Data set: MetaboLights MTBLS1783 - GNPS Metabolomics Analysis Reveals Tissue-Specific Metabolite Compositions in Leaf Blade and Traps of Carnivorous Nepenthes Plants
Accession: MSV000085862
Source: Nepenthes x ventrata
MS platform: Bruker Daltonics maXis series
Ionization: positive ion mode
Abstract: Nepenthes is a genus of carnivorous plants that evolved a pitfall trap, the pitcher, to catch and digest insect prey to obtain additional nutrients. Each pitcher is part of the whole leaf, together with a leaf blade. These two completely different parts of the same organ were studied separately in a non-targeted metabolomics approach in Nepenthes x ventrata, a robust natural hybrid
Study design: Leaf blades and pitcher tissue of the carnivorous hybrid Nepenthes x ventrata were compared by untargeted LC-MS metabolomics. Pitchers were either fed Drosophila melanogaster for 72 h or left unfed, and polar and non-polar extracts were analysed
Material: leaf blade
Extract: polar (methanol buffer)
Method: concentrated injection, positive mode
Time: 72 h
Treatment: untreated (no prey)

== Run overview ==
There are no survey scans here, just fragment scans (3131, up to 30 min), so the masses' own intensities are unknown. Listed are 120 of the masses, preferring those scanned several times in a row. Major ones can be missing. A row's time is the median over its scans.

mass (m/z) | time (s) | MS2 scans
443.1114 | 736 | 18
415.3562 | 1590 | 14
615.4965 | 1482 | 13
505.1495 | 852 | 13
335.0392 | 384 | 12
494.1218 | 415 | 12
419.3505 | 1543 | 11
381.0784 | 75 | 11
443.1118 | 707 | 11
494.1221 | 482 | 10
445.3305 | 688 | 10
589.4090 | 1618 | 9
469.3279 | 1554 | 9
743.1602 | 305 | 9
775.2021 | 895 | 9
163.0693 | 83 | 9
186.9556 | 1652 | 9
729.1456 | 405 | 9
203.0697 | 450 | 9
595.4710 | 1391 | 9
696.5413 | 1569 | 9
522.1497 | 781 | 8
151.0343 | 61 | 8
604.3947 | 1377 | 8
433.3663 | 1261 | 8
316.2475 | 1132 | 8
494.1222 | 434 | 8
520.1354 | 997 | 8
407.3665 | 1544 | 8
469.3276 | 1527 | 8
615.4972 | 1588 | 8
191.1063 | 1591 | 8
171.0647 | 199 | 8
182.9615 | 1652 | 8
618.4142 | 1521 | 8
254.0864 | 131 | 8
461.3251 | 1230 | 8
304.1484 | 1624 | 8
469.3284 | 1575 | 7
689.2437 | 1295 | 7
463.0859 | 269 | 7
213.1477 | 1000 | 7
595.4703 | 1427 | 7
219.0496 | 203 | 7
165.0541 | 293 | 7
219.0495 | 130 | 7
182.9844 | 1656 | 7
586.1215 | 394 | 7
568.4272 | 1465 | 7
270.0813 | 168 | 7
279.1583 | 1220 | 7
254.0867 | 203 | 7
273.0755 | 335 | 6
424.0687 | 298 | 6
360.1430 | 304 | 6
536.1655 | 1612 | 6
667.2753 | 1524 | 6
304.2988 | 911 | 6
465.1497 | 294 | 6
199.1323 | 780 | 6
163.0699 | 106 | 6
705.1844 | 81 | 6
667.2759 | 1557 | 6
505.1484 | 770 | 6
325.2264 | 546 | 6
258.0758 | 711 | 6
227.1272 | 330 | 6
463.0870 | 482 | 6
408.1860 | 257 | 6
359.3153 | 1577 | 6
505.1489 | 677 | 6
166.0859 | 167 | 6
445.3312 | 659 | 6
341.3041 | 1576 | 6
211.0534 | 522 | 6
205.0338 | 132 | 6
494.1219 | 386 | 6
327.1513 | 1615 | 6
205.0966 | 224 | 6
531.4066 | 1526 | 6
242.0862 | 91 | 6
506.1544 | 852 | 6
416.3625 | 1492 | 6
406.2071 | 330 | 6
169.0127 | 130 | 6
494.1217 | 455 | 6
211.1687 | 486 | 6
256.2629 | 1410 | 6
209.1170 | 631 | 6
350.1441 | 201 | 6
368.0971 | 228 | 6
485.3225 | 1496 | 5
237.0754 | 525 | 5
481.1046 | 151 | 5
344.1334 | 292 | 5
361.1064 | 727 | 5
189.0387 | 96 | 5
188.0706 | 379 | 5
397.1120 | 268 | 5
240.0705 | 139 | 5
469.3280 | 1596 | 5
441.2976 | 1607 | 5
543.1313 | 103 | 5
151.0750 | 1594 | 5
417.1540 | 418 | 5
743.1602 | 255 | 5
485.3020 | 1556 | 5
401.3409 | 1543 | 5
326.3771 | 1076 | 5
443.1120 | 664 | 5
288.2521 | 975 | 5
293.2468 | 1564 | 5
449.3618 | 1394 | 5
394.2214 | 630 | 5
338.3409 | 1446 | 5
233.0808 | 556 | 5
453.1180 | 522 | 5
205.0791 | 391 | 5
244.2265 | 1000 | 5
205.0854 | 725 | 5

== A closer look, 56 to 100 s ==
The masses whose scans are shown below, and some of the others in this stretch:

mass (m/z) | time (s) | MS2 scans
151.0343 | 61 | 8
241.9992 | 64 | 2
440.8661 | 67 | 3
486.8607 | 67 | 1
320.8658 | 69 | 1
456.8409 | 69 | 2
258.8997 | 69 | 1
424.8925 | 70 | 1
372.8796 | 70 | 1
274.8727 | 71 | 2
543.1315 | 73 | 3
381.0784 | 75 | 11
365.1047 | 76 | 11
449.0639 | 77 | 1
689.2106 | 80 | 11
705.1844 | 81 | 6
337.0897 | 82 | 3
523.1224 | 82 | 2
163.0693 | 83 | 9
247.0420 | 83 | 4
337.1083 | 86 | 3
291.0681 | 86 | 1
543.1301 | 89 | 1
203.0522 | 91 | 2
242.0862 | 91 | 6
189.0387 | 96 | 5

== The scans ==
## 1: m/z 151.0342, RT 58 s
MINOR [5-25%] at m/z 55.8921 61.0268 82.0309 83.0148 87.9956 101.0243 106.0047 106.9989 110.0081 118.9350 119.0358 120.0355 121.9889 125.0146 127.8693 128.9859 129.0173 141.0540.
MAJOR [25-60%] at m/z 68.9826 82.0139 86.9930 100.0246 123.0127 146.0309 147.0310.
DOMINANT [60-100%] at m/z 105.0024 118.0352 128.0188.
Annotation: Probably not a sample metabolite as such: magnesium adduct ion, MgC5H7N2O2+. This scan alone may not settle the call. Estimated probability 0.76.

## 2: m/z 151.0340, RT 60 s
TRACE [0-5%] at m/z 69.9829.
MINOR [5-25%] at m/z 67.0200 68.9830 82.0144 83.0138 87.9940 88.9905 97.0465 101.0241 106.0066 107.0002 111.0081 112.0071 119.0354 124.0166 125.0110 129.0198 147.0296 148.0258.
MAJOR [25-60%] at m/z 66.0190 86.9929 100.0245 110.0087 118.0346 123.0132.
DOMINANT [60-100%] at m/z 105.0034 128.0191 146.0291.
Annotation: Probably not a sample metabolite as such: magnesium adduct ion, MgC5H7N2O2+. Estimated probability 0.70.

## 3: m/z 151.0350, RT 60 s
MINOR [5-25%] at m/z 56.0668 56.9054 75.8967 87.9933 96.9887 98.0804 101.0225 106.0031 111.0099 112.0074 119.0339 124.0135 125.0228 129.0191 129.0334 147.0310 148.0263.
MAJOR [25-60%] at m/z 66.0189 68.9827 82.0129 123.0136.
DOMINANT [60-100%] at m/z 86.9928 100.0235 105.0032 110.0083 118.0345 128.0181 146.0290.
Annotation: Probably not a sample metabolite as such: magnesium adduct ion, MgC5H7N2O2+. This scan alone may not settle the call. Estimated probability 0.77.

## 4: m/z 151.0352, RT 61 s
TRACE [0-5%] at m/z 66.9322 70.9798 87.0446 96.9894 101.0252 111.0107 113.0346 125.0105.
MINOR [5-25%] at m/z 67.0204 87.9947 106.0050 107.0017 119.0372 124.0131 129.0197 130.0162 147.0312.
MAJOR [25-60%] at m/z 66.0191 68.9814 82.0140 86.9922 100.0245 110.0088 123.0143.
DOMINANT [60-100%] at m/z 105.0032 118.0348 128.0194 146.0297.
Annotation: Probably not a sample metabolite as such: magnesium adduct ion, MgC5H7N2O2+. Estimated probability 0.70.

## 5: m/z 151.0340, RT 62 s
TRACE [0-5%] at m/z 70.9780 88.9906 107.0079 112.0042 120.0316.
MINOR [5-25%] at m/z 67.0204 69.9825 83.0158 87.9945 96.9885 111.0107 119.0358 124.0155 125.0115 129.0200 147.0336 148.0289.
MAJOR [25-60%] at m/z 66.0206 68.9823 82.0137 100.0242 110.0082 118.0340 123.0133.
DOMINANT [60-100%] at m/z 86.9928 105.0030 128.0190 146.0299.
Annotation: Probably not a sample metabolite as such: magnesium adduct ion, MgC5H7N2O2+. This scan alone may not settle the call. Estimated probability 0.77.

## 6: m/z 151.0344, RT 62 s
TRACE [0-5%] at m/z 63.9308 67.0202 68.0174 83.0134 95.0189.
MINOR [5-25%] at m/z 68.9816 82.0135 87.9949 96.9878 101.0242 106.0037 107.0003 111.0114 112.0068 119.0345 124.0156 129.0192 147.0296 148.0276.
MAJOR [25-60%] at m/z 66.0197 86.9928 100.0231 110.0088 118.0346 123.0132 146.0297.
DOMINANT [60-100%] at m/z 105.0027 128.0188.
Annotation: Probably not a sample metabolite as such: magnesium adduct ion, MgC5H7N2O2+. Estimated probability 0.79.

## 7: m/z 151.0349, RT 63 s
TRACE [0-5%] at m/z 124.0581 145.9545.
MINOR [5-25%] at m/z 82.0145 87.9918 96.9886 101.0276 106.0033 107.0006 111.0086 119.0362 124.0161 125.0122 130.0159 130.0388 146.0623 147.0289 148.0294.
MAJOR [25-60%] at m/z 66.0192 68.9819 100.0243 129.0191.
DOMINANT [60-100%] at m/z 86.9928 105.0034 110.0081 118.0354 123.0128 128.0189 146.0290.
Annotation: Probably not a sample metabolite as such: magnesium adduct ion, MgC5H7N2O2+. This scan alone may not settle the call. Estimated probability 0.77.

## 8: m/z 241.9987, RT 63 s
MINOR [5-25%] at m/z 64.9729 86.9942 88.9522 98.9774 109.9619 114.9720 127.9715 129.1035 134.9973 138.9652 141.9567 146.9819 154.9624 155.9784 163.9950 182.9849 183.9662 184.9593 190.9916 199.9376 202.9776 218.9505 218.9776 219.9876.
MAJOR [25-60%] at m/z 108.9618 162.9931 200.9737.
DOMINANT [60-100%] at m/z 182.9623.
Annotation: Likely inorganic or metal-containing ion. Estimated probability 0.65.

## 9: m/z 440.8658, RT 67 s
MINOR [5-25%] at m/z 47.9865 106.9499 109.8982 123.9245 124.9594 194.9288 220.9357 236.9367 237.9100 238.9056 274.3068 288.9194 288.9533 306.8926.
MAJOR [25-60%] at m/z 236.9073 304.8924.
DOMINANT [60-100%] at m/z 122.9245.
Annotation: Likely inorganic or metal-containing ion. Estimated probability 0.80.

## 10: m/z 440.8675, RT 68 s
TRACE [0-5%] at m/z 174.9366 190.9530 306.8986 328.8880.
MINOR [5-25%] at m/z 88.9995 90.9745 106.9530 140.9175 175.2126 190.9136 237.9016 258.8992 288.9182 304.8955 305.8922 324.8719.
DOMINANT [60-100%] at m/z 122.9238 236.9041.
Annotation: Likely inorganic or metal-containing ion. Estimated probability 0.80.

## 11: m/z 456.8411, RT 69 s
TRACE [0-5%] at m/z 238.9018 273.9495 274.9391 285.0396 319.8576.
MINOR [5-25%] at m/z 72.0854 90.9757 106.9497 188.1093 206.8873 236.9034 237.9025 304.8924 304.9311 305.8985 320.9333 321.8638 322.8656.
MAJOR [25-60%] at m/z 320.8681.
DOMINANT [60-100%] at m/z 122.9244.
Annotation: Likely inorganic or metal-containing ion. Estimated probability 0.80.

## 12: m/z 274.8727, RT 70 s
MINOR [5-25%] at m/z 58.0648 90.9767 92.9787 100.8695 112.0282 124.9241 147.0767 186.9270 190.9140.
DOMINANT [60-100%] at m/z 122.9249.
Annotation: Likely inorganic or metal-containing ion. Estimated probability 0.80.

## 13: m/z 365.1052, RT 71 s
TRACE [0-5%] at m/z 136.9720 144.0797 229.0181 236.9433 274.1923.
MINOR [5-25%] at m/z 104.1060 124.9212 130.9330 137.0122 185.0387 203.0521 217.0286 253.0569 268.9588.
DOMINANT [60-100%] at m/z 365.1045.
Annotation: The ion is C12H22NaO11+. This scan alone may not settle the call.

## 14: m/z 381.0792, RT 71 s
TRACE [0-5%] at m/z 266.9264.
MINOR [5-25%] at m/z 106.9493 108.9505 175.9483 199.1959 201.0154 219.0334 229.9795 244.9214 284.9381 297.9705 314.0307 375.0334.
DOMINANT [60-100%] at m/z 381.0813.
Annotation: Likely inorganic or metal-containing ion. Estimated probability 0.65.

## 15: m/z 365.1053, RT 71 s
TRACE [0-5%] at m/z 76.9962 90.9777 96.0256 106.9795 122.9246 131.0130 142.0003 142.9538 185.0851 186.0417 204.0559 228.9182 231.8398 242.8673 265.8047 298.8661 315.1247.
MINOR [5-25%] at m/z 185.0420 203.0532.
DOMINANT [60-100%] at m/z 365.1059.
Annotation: C12H22NaO11+; most likely C12H22O11 as [M+Na]+. No structure assigned.

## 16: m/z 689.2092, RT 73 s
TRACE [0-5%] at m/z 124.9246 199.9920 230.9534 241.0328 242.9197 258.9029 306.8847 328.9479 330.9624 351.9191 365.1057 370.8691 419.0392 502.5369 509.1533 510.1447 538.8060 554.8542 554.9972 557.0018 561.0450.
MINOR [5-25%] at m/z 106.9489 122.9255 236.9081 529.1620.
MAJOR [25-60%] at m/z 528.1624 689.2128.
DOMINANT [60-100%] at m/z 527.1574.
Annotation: C24H42NaO21+; most likely C24H42O21 as [M+Na]+. No structure assigned. Estimated probability 0.90.
Annotated peaks:
m/z 527.1574 C18H32NaO16+ (C6H10O5 lost)
m/z 689.2128 C24H42NaO21+ precursor

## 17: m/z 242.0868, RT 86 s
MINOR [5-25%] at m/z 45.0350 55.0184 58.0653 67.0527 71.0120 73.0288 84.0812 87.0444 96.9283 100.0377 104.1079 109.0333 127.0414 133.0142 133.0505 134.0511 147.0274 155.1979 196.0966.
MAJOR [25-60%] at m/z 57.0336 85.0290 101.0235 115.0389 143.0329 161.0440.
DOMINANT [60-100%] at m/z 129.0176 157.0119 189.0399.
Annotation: C7H16NO8+; most likely C7H12O8 as [M+NH4]+. No structure assigned. Estimated probability 0.96.
Annotated peaks:
m/z 55.0184 C3H3O+
m/z 57.0336 C3H5O+ (C4H11NO7 lost)
m/z 71.0120 C3H3O2+
m/z 73.0288 C3H5O2+ (C4H11NO6 lost)
m/z 85.0290 C4H5O2+
m/z 87.0444 C4H7O2+ (C3H9NO6 lost)
m/z 101.0235 C4H5O3+
m/z 115.0389 C5H7O3+
m/z 129.0176 C5H5O4+
m/z 143.0329 C6H7O4+
m/z 147.0274 C5H7O5+
m/z 157.0119 C6H5O5+
m/z 161.0440 C6H9O5+

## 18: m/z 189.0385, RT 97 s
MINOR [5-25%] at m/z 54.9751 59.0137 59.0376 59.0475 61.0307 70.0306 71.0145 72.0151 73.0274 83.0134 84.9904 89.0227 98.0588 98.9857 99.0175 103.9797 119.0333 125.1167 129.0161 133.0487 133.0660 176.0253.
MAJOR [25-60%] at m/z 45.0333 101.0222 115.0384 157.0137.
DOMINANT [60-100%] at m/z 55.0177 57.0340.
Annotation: Appears at about the same time as scan 17, and the two masses fit one molecule, C7H12O8, as [M+NH4]+ there and [M+H-2H2O]+ here. The ion is then C7H9O6+.
Annotated peaks:
m/z 45.0333 C2H5O+ (C5H4O5 lost)
m/z 55.0177 C3H3O+ (C4H6O5 lost)
m/z 57.0340 C3H5O+ (C4H4O5 lost)
m/z 73.0274 C3H5O2+ (C4H4O4 lost)
m/z 83.0134 C4H3O2+ (C3H6O4 lost)
m/z 89.0227 C3H5O3+ (C4H4O3 lost)
m/z 101.0222 C4H5O3+ (C3H4O3 lost)
m/z 115.0384 C5H7O3+ (C2H2O3 lost)
m/z 119.0333 C4H7O4+ (C3H2O2 lost)
m/z 133.0487 C5H9O4+ (C2O2 lost)
Ranked candidates for C7H8O6 [M+H]+:
5-(1-hydroxy-2-methoxyethyl)oxolane-2,3,4-trione, COCC(O)C1OC(=O)C(=O)C1=O 0.05
COC1=C(O)C(=O)OC1C(=O)CO (in silico) 0.04
COC(=O)C1OC(=O)C(O)=C1OC (in silico) 0.04
something else 0.87

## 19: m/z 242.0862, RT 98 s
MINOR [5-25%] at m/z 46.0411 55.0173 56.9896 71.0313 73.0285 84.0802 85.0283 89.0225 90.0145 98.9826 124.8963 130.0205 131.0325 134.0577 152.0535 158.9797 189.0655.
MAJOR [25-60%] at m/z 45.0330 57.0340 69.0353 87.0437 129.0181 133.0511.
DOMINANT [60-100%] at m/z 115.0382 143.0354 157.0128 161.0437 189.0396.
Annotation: C7H16NO8+; most likely C7H12O8 as [M+NH4]+. No structure assigned. Estimated probability 0.95.
Annotated peaks:
m/z 45.0330 C2H5O+ (C5H11NO7 lost)
m/z 55.0173 C3H3O+
m/z 57.0340 C3H5O+ (C4H11NO7 lost)
m/z 73.0285 C3H5O2+ (C4H11NO6 lost)
m/z 85.0283 C4H5O2+
m/z 87.0437 C4H7O2+ (C3H9NO6 lost)
m/z 89.0225 C3H5O3+ (C4H11NO5 lost)
m/z 115.0382 C5H7O3+
m/z 129.0181 C5H5O4+
m/z 131.0325 C5H7O4+
m/z 157.0128 C6H5O5+
m/z 161.0437 C6H9O5+
m/z 189.0396 C7H9O6+ (2 H2O + NH3 lost)

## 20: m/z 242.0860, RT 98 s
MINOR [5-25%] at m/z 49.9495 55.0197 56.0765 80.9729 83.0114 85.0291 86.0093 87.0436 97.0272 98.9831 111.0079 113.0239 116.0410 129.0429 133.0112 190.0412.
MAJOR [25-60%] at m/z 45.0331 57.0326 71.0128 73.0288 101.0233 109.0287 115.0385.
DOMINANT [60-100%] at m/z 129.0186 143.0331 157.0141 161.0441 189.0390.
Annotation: C7H16NO8+; most likely C7H12O8 as [M+NH4]+. No structure assigned. Estimated probability 0.95.
Annotated peaks:
m/z 45.0331 C2H5O+ (C5H11NO7 lost)
m/z 57.0326 C3H5O+ (C4H11NO7 lost)
m/z 71.0128 C3H3O2+
m/z 73.0288 C3H5O2+ (C4H11NO6 lost)
m/z 87.0436 C4H7O2+ (C3H9NO6 lost)
m/z 97.0272 C5H5O2+
m/z 101.0233 C4H5O3+
m/z 109.0287 C6H5O2+
m/z 111.0079 C5H3O3+
m/z 115.0385 C5H7O3+
m/z 129.0186 C5H5O4+
m/z 143.0331 C6H7O4+
m/z 161.0441 C6H9O5+
m/z 189.0390 C7H9O6+ (2 H2O + NH3 lost)

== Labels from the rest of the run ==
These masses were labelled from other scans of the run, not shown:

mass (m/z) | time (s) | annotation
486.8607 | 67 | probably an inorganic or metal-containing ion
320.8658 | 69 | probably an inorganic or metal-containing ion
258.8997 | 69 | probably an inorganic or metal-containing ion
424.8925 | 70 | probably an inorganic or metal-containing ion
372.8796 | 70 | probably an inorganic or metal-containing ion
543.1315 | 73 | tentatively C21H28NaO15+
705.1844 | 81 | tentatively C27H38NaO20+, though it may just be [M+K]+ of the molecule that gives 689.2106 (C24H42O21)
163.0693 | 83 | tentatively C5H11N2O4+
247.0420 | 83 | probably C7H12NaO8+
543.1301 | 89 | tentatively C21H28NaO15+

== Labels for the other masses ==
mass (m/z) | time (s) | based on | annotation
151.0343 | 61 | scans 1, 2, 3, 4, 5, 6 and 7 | probably a magnesium adduct ion
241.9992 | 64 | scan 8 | probably an inorganic or metal-containing ion
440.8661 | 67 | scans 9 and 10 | probably an inorganic or metal-containing ion
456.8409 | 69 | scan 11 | probably an inorganic or metal-containing ion
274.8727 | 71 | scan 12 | probably an inorganic or metal-containing ion
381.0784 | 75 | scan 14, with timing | probably [M+K]+ of the molecule that gives 365.1047 (C12H22O11)
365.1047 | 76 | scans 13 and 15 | probably C12H22O11 [M+Na]+
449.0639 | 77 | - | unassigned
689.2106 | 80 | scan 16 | probably C24H42O21 [M+Na]+
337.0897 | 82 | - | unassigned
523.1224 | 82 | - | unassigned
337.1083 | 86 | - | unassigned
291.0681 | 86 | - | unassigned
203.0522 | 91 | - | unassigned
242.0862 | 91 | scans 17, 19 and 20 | probably C7H12O8 [M+NH4]+
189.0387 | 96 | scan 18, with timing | probably [M+H-2H2O]+ of the molecule that gives 242.0862 (C7H12O8)

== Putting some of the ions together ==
- At 76 s, 2 masses probably come from one molecule, C12H22O11: 365.1047 [M+Na]+ and 381.0784 [M+K]+.
- At 91 s, 2 masses probably come from one molecule, C7H12O8: 242.0862 [M+NH4]+ and 189.0387 [M+H-2H2O]+.